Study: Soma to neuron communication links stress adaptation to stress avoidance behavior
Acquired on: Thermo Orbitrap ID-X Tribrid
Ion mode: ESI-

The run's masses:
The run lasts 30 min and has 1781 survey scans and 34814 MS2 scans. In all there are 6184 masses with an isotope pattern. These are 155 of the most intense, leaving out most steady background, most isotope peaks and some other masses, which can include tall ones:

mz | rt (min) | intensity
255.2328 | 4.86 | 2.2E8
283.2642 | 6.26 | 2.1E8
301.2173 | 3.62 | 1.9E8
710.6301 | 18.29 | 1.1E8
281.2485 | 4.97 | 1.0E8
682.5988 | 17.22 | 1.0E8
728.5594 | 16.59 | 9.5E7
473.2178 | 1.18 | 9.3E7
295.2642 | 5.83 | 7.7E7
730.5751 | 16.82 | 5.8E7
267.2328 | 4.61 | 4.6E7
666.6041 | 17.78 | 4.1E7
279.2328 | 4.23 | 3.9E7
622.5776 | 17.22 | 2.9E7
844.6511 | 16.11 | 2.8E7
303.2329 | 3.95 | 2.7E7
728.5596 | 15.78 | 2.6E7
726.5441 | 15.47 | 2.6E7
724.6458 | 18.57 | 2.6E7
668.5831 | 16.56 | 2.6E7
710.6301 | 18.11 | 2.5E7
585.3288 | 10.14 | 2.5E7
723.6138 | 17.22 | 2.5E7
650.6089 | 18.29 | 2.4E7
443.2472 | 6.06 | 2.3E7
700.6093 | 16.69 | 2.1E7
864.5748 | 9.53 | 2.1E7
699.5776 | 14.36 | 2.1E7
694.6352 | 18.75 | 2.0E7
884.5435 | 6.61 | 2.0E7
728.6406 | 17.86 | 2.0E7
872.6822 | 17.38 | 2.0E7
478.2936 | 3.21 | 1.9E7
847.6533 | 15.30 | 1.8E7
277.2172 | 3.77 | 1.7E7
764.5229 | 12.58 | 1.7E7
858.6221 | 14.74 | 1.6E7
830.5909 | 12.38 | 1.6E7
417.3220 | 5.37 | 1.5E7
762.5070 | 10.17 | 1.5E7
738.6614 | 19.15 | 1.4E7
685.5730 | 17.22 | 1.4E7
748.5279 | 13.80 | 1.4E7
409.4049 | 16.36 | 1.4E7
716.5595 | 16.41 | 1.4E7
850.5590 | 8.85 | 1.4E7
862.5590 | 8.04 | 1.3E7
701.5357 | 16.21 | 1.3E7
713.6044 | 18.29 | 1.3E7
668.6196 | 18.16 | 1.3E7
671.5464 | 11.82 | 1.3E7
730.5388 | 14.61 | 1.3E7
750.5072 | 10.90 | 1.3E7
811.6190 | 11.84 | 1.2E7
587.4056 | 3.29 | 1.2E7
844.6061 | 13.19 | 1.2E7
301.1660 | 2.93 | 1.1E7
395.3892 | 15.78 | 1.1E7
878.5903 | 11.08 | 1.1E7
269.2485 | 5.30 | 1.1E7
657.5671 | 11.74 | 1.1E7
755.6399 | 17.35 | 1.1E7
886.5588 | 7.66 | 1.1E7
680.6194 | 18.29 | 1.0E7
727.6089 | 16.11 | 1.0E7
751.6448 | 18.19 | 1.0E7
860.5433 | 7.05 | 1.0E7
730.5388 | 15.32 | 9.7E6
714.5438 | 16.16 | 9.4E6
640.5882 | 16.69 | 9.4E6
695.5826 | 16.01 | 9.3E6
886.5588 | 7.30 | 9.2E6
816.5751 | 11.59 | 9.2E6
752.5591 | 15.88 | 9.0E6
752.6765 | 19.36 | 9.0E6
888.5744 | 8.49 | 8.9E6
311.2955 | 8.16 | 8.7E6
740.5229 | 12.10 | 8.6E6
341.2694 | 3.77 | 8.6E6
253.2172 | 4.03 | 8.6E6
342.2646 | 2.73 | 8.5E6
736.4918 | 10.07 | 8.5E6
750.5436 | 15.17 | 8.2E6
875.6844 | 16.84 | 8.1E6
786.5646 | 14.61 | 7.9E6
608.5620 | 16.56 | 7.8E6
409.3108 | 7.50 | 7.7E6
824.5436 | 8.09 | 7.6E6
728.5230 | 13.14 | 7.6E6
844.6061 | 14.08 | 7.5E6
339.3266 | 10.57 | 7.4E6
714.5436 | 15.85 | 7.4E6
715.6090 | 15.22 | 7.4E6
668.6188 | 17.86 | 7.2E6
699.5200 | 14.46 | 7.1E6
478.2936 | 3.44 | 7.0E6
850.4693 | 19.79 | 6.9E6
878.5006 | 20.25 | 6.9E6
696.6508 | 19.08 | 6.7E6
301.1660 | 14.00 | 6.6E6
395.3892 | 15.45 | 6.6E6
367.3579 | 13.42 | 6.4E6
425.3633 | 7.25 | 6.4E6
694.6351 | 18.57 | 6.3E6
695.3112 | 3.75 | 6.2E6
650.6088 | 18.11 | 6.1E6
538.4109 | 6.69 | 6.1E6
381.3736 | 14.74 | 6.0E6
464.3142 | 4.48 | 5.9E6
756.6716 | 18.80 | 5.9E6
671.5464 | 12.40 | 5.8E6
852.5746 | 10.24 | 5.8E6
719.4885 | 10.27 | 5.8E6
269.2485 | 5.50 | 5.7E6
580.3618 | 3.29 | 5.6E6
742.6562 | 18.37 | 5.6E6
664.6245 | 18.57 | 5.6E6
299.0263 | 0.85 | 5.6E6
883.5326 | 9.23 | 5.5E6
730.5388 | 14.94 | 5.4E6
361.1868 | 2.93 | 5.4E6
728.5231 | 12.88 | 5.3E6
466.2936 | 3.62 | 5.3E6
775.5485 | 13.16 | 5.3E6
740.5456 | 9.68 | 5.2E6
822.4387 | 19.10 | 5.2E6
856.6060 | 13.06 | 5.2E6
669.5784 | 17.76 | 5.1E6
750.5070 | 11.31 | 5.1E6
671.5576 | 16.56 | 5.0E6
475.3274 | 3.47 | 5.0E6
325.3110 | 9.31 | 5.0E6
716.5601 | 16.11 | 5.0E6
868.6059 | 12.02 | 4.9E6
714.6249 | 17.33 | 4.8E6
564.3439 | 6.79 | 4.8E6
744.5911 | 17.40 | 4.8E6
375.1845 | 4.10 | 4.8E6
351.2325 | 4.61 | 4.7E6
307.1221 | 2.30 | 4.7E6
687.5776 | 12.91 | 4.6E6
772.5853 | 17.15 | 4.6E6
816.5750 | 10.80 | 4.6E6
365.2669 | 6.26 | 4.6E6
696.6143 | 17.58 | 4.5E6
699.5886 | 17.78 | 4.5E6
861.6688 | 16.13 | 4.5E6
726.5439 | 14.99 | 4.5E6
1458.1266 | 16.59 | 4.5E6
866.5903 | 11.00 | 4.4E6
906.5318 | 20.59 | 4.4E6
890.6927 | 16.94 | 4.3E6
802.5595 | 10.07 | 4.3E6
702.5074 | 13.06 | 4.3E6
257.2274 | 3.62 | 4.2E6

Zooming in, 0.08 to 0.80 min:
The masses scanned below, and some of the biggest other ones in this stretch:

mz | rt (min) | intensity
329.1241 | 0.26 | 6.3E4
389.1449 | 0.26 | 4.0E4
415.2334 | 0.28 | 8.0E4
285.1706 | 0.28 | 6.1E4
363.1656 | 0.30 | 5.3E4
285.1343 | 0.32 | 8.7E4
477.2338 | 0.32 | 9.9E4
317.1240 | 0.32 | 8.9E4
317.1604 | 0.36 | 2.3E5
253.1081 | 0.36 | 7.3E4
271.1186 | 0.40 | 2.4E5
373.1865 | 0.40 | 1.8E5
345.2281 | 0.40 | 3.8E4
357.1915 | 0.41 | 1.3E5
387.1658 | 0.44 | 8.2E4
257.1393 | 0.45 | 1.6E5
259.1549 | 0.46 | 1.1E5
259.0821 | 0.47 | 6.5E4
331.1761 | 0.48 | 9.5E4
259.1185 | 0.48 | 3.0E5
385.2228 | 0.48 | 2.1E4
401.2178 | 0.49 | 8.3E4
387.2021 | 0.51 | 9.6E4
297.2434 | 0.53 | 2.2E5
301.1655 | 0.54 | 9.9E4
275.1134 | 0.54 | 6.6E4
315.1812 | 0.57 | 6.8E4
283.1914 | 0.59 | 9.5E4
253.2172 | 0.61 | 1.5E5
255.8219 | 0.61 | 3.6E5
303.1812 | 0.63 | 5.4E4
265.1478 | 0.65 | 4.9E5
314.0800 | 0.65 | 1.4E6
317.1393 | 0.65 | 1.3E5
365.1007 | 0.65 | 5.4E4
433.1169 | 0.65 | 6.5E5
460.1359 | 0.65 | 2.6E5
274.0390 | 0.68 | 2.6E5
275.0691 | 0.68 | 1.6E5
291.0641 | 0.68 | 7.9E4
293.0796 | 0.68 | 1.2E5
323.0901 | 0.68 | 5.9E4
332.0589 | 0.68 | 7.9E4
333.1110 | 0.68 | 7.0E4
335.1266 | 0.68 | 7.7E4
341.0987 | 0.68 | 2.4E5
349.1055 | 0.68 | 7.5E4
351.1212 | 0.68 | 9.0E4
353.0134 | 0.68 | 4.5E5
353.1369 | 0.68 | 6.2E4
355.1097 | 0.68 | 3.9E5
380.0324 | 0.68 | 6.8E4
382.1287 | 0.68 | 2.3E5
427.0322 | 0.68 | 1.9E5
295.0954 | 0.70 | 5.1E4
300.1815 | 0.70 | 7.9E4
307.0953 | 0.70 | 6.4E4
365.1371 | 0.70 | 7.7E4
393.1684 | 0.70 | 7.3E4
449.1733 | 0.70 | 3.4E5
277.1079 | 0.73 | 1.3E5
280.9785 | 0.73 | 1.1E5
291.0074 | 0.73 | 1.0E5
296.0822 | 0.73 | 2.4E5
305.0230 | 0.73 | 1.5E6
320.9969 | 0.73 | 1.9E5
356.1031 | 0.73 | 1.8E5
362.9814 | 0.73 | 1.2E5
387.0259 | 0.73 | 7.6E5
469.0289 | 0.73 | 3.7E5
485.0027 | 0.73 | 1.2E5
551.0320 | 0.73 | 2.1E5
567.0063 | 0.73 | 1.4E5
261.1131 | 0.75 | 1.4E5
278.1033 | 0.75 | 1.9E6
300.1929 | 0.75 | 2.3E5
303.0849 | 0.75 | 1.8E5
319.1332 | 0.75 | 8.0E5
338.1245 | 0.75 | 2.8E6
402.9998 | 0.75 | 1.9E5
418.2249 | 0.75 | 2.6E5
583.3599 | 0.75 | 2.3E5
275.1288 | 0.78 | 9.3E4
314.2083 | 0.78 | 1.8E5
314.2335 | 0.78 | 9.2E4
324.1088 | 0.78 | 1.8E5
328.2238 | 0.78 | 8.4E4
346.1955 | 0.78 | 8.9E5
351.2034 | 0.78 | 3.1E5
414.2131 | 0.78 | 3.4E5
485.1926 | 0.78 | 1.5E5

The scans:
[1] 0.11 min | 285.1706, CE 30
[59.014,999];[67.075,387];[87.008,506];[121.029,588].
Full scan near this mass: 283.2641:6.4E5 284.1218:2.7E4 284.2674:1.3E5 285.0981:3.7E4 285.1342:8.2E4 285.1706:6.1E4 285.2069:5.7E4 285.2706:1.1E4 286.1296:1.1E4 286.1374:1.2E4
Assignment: The ion is C15H25O5-.
Fragment ions:
59.014 = C2H3O2-
87.008 = C3H3O3-
121.029 = C7H5O2-

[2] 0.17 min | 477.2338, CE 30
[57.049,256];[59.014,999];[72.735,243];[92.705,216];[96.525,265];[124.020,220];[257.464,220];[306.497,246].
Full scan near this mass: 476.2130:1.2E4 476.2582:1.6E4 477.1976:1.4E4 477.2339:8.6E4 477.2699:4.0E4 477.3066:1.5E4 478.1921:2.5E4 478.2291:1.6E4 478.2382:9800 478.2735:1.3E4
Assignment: The ion is C22H37O11-. A better scan would help confirm this. Much of the strong signal is not assigned to this ion.

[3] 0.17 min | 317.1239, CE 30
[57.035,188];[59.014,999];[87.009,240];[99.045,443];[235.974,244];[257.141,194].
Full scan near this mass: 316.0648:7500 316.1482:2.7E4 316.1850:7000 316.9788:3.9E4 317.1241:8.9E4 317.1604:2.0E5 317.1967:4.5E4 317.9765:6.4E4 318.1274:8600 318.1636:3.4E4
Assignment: Tentative composition C14H21O8-. A better scan would help confirm this. The spectrum may be mixed.
Fragment ions:
57.035 = C3H5O-
59.014 = C2H3O2-
87.009 = C3H3O3-
99.045 = C5H7O2-

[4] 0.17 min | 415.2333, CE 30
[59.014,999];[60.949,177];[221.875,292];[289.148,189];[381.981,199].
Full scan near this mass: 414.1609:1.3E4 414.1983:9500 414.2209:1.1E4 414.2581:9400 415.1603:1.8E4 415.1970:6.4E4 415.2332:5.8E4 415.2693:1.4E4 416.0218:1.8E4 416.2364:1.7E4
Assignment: Tentative composition C21H35O8-. The spectrum may be mixed.
Fragment ions:
59.014 = C2H3O2-

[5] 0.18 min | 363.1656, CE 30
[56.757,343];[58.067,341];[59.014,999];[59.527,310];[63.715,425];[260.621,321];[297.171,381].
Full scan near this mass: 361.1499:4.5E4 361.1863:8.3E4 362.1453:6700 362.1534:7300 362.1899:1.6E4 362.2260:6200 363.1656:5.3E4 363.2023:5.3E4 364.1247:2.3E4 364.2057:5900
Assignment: Tentative composition C16H27O9-. Much of the strong signal is not assigned to this ion. The spectrum may be mixed.

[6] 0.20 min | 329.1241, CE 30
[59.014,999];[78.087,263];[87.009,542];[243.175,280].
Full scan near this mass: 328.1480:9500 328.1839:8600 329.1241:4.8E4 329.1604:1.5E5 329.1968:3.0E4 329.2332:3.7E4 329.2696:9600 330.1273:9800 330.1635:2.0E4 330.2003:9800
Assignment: Tentative composition C15H21O8-. The spectrum may be mixed.
Fragment ions:
59.014 = C2H3O2-
87.009 = C3H3O3-

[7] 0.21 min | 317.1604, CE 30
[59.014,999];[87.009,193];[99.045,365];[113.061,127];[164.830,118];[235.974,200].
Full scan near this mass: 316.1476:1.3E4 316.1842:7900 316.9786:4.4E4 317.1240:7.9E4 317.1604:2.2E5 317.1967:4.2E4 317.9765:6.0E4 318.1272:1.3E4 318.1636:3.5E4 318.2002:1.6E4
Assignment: Tentative composition C15H25O7-.
Fragment ions:
59.014 = C2H3O2-
87.009 = C3H3O3-
99.045 = C5H7O2-
113.061 = C6H9O2-

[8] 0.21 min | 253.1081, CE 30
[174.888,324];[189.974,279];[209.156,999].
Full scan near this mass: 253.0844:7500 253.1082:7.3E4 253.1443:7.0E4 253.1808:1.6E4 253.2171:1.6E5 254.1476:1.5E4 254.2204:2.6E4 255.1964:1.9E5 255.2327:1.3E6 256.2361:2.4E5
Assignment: Tentative composition C13H17O5-. This ion alone may not settle the call. The spectrum may be mixed.

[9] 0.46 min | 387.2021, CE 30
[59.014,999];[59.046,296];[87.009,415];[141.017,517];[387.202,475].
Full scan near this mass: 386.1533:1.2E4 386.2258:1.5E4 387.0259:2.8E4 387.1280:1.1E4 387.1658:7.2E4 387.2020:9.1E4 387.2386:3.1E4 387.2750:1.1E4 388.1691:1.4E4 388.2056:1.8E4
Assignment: The ion is C19H31O8-.
Fragment ions:
59.014 = C2H3O2-
87.009 = C3H3O3-
387.202 = C19H31O8- precursor

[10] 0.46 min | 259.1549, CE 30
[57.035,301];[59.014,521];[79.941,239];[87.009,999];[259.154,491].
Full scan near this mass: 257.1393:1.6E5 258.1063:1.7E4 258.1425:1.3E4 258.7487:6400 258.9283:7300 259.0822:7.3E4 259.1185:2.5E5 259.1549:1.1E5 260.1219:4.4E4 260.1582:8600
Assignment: The ion is C13H23O5-.
Fragment ions:
57.035 = C3H5O-
59.014 = C2H3O2-
87.009 = C3H3O3-
259.154 = C13H23O5- precursor

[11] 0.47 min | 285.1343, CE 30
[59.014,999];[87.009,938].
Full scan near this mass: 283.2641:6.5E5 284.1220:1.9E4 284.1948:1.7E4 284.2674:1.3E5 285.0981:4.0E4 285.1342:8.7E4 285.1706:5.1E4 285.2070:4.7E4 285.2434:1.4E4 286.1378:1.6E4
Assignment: The ion is C14H21O6-.
Fragment ions:
59.014 = C2H3O2-
87.009 = C3H3O3-

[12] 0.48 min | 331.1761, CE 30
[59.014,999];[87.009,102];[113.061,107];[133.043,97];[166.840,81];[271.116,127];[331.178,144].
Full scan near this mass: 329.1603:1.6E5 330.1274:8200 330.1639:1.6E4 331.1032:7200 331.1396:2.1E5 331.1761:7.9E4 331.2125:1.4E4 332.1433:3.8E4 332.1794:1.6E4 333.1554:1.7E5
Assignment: The ion is C16H27O7-.
Fragment ions:
59.014 = C2H3O2-
87.009 = C3H3O3-
113.061 = C6H9O2-
331.178 = C16H27O7- precursor

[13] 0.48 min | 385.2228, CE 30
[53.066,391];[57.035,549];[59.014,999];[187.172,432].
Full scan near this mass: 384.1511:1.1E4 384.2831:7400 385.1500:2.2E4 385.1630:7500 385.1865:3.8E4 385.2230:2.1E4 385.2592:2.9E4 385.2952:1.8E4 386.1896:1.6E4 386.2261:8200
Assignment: The ion is C20H33O7-.
Fragment ions:
57.035 = C3H5O-
59.014 = C2H3O2-

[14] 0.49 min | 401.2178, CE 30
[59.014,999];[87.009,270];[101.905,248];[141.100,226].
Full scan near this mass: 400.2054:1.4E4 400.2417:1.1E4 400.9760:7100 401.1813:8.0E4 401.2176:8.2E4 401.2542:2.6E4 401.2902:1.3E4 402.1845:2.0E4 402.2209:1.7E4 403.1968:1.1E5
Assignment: The ion is C20H33O8-.
Fragment ions:
59.014 = C2H3O2-
87.009 = C3H3O3-

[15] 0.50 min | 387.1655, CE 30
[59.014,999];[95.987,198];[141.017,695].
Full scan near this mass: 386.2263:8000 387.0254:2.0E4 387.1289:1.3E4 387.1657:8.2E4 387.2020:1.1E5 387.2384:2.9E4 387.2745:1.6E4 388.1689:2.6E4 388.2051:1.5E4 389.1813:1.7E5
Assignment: The ion is C18H27O9-.
Fragment ions:
59.014 = C2H3O2-

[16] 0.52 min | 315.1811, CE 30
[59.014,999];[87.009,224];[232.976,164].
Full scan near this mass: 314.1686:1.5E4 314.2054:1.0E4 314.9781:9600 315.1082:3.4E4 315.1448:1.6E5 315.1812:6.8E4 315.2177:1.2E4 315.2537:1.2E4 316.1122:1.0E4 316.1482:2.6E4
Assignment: The ion is C16H27O6-.
Fragment ions:
59.014 = C2H3O2-
87.009 = C3H3O3-

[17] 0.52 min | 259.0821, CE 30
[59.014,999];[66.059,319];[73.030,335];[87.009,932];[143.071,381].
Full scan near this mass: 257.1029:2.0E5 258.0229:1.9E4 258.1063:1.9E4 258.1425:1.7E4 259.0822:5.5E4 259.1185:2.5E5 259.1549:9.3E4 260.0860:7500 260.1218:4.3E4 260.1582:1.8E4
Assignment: The ion is C11H15O7-.
Fragment ions:
59.014 = C2H3O2-
73.030 = C3H5O2-
87.009 = C3H3O3-
143.071 = C7H11O3-

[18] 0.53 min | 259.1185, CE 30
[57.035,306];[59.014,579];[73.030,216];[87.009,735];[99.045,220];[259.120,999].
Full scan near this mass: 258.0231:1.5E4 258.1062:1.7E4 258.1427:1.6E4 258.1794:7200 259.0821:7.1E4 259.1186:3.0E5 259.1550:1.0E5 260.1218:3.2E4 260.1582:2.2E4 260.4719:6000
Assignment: The ion is C12H19O6-.
Fragment ions:
57.035 = C3H5O-
59.014 = C2H3O2-
73.030 = C3H5O2-
87.009 = C3H3O3-
99.045 = C5H7O2-
259.120 = C12H19O6- precursor

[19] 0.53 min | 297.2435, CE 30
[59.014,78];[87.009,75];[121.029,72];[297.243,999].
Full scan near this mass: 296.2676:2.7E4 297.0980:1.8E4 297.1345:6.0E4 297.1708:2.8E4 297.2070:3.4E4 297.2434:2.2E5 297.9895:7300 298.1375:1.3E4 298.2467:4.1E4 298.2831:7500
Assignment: The ion is C18H33O3-.
Fragment ions:
59.014 = C2H3O2-
87.009 = C3H3O3-
297.243 = C18H33O3- precursor

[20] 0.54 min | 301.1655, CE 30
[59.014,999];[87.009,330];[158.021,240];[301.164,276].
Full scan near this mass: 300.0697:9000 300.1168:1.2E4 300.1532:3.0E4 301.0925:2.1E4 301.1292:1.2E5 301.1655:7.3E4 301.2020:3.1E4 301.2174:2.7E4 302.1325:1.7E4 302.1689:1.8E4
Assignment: The ion is C15H25O6-.
Fragment ions:
59.014 = C2H3O2-
87.009 = C3H3O3-
158.021 = C6H6O5-•
301.164 = C15H25O6- precursor

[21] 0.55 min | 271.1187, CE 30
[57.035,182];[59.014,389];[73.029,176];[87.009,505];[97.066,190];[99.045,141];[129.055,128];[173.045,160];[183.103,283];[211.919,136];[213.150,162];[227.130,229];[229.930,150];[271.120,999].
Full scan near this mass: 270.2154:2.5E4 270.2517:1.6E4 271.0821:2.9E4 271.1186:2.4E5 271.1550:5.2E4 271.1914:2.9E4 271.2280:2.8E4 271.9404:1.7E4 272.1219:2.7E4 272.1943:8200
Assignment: The ion is C13H19O6-.
Fragment ions:
57.035 = C3H5O-
59.014 = C2H3O2-
73.029 = C3H5O2-
87.009 = C3H3O3-
97.066 = C6H9O-
99.045 = C5H7O2-
129.055 = C6H9O3-
173.045 = C7H9O5- (C6H10O lost)
183.103 = C10H15O3- (C3H4O3 lost)
227.130 = C12H19O4- (CO2 lost)
271.120 = C13H19O6- precursor

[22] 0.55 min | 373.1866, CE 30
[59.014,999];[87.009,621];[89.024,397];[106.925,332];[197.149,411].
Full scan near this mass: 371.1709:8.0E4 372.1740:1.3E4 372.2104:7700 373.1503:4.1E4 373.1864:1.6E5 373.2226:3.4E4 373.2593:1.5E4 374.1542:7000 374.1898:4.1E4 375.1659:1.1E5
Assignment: The ion is C18H29O8-.
Fragment ions:
59.014 = C2H3O2-
87.009 = C3H3O3-
89.024 = C3H5O3-

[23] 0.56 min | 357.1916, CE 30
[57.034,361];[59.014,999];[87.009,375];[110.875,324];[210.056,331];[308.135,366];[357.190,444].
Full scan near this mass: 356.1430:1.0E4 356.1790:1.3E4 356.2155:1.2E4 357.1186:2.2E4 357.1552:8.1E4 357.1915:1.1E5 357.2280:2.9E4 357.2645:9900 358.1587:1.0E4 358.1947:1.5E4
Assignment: The ion is C18H29O7-.
Fragment ions:
57.034 = C3H5O-
59.014 = C2H3O2-
87.009 = C3H3O3-
357.190 = C18H29O7- precursor

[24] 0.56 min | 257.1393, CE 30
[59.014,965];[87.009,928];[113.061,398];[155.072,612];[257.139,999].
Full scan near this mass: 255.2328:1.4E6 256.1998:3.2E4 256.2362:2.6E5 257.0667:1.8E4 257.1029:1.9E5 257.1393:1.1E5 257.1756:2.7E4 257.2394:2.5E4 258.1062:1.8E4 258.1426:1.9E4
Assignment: The ion is C13H21O5-.
Fragment ions:
59.014 = C2H3O2-
87.009 = C3H3O3-
113.061 = C6H9O2-
155.072 = C8H11O3-
257.139 = C13H21O5- precursor

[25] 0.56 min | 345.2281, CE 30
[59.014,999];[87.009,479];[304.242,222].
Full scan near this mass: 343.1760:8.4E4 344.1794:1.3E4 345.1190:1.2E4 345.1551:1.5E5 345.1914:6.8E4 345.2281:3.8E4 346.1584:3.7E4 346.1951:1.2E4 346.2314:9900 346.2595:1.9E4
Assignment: The ion is C18H33O6-.
Fragment ions:
59.014 = C2H3O2-
87.009 = C3H3O3-

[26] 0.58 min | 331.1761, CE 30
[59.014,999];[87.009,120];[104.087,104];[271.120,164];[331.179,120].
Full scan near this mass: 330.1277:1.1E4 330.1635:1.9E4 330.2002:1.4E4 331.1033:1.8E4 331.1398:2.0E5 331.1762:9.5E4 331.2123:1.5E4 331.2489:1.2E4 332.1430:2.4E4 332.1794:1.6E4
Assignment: The ion is C16H27O7-.
Fragment ions:
59.014 = C2H3O2-
87.009 = C3H3O3-
331.179 = C16H27O7- precursor

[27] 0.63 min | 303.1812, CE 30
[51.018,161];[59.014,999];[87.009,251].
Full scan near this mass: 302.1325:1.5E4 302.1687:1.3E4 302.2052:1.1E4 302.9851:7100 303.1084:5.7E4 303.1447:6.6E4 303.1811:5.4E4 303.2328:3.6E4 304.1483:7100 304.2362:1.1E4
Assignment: The ion is C15H27O6-.
Fragment ions:
59.014 = C2H3O2-
87.009 = C3H3O3-

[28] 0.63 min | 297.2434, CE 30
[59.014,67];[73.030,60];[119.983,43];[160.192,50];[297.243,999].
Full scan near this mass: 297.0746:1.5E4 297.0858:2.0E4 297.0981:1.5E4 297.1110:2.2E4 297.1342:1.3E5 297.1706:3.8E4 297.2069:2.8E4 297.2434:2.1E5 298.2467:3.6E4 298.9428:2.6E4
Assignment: The ion is C18H33O3-.
Fragment ions:
59.014 = C2H3O2-
73.030 = C3H5O2-
297.243 = C18H33O3- precursor

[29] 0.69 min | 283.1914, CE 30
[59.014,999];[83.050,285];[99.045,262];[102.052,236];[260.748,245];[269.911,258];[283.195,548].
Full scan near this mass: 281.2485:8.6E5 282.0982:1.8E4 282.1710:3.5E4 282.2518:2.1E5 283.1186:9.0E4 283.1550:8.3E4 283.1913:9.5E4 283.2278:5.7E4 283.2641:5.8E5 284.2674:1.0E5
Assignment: Ion C16H27O4-, likely [M-H]- of C16H28O4; structure open.
Fragment ions:
59.014 = C2H3O2-
83.050 = C5H7O-
99.045 = C5H7O2-

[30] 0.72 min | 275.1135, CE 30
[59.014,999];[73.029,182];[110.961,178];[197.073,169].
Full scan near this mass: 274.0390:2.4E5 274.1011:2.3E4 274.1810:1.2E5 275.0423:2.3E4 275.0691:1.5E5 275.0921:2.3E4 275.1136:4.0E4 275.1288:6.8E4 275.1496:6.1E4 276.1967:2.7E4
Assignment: The ion is C12H19O7-.
Fragment ions:
59.014 = C2H3O2-
73.029 = C3H5O2-

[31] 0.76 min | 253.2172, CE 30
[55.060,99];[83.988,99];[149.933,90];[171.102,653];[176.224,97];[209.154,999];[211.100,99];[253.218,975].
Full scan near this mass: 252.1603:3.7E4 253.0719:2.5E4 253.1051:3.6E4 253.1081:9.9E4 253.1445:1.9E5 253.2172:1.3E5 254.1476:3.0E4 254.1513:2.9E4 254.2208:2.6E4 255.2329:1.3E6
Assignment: Ion C16H29O2-, likely [M-H]- of C16H30O2; structure open. The spectrum may be mixed.
Fragment ions:
209.154 = C13H21O2- (C3H8 lost)
253.218 = C16H29O2- precursor

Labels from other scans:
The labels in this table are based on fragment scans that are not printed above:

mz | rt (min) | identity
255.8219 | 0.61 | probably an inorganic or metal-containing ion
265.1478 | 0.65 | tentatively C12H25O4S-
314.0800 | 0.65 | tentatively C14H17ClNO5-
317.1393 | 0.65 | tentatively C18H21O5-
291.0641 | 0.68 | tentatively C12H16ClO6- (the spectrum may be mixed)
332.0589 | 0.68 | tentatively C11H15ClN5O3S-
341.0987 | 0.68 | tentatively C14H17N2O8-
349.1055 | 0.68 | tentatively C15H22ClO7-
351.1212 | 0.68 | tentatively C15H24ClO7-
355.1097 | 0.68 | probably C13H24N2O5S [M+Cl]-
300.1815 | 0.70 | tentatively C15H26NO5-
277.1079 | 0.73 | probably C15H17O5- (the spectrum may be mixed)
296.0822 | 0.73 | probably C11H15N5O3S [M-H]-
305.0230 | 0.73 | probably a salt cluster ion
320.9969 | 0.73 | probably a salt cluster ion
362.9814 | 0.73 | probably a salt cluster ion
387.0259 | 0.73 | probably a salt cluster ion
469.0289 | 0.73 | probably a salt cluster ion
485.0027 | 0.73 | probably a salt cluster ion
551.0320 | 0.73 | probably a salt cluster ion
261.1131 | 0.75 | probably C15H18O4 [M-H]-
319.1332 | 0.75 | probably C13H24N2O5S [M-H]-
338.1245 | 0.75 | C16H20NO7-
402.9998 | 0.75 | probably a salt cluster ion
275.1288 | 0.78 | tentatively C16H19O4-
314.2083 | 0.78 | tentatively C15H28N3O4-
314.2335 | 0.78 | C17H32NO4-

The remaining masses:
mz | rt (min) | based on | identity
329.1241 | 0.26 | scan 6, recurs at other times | tentatively C15H21O8- (the spectrum may be mixed) (perhaps background, or a peak's tail)
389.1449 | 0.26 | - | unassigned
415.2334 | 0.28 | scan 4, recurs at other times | tentatively C21H35O8- (the spectrum may be mixed) (perhaps background, or a peak's tail)
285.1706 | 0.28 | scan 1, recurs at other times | C15H25O5- (perhaps background, or a peak's tail)
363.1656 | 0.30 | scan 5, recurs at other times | tentatively C16H27O9- (the spectrum may be mixed) (perhaps background, or a peak's tail)
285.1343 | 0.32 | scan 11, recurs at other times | C14H21O6- (perhaps background, or a peak's tail)
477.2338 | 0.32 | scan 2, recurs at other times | probably C22H37O11- (the spectrum may be mixed) (perhaps background, or a peak's tail)
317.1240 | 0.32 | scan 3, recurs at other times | tentatively C14H21O8- (the spectrum may be mixed) (perhaps background, or a peak's tail)
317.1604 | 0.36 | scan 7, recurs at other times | tentatively C15H25O7- (perhaps background, or a peak's tail)
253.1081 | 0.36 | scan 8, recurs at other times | tentatively C13H17O5- (the spectrum may be mixed) (perhaps background, or a peak's tail)
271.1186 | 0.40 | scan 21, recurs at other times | C13H19O6- (perhaps background, or a peak's tail)
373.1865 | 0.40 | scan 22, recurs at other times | C18H29O8- (perhaps background, or a peak's tail)
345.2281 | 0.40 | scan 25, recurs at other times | C18H33O6- (perhaps background, or a peak's tail)
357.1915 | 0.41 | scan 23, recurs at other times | C18H29O7- (perhaps background, or a peak's tail)
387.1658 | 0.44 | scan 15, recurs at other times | C18H27O9- (perhaps background, or a peak's tail)
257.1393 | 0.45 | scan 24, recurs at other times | C13H21O5- (perhaps background, or a peak's tail)
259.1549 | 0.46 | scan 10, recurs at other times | C13H23O5- (perhaps background, or a peak's tail)
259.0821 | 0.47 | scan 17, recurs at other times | C11H15O7- (perhaps background, or a peak's tail)
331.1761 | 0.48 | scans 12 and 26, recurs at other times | C16H27O7- (perhaps background, or a peak's tail)
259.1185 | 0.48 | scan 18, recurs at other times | C12H19O6- (perhaps background, or a peak's tail)
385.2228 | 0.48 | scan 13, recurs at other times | C20H33O7- (perhaps background, or a peak's tail)
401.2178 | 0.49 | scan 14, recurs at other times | C20H33O8- (perhaps background, or a peak's tail)
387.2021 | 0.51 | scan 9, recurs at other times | C19H31O8- (perhaps background, or a peak's tail)
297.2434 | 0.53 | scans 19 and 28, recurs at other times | C18H33O3- (perhaps background, or a peak's tail)
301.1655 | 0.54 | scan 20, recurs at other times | C15H25O6- (perhaps background, or a peak's tail)
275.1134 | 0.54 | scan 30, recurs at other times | C12H19O7- (perhaps background, or a peak's tail)
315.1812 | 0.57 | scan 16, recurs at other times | C16H27O6- (perhaps background, or a peak's tail)
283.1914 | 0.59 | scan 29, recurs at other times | probably C16H28O4 [M-H]- (perhaps background, or a peak's tail)
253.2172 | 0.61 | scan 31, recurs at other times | probably C16H30O2 [M-H]- (the spectrum may be mixed) (perhaps background, or a peak's tail)
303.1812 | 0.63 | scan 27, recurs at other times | C15H27O6- (perhaps background, or a peak's tail)
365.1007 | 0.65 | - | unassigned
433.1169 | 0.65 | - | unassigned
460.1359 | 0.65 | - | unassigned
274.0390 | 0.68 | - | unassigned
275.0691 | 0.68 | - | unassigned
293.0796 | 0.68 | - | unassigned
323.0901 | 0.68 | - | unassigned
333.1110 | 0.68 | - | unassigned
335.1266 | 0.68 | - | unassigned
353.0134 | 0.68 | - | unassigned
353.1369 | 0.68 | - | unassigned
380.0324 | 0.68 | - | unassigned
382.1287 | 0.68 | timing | probably [M+NO3]- of the molecule that gives 355.1097 (C13H24N2O5S)
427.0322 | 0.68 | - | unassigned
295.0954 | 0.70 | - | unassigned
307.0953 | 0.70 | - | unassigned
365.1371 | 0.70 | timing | probably [M+HCOO]- of the molecule that gives 355.1097 (C13H24N2O5S)
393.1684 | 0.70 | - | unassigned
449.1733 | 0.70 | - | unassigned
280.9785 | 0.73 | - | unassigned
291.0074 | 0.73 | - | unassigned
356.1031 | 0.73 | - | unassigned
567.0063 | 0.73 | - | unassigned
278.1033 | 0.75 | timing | probably [M-H]- of the molecule that gives 338.1245 (C14H17NO5)
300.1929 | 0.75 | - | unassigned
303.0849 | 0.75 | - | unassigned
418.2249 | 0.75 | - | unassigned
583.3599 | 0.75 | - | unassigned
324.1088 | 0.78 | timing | probably [M+HCOO]- of the molecule that gives 338.1245 (C14H17NO5)
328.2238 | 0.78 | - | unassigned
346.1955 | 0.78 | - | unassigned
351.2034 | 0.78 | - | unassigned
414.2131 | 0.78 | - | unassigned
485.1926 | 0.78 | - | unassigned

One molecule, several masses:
- At 0.68 min, 3 masses probably come from one molecule, C13H24N2O5S: 355.1097 [M+Cl]-, 365.1371 [M+HCOO]- and 382.1287 [M+NO3]-.
- At 0.75 min, 3 masses probably come from one molecule, C14H17NO5: 338.1245 [M+CH3COO]-, 278.1033 [M-H]- and 324.1088 [M+HCOO]-.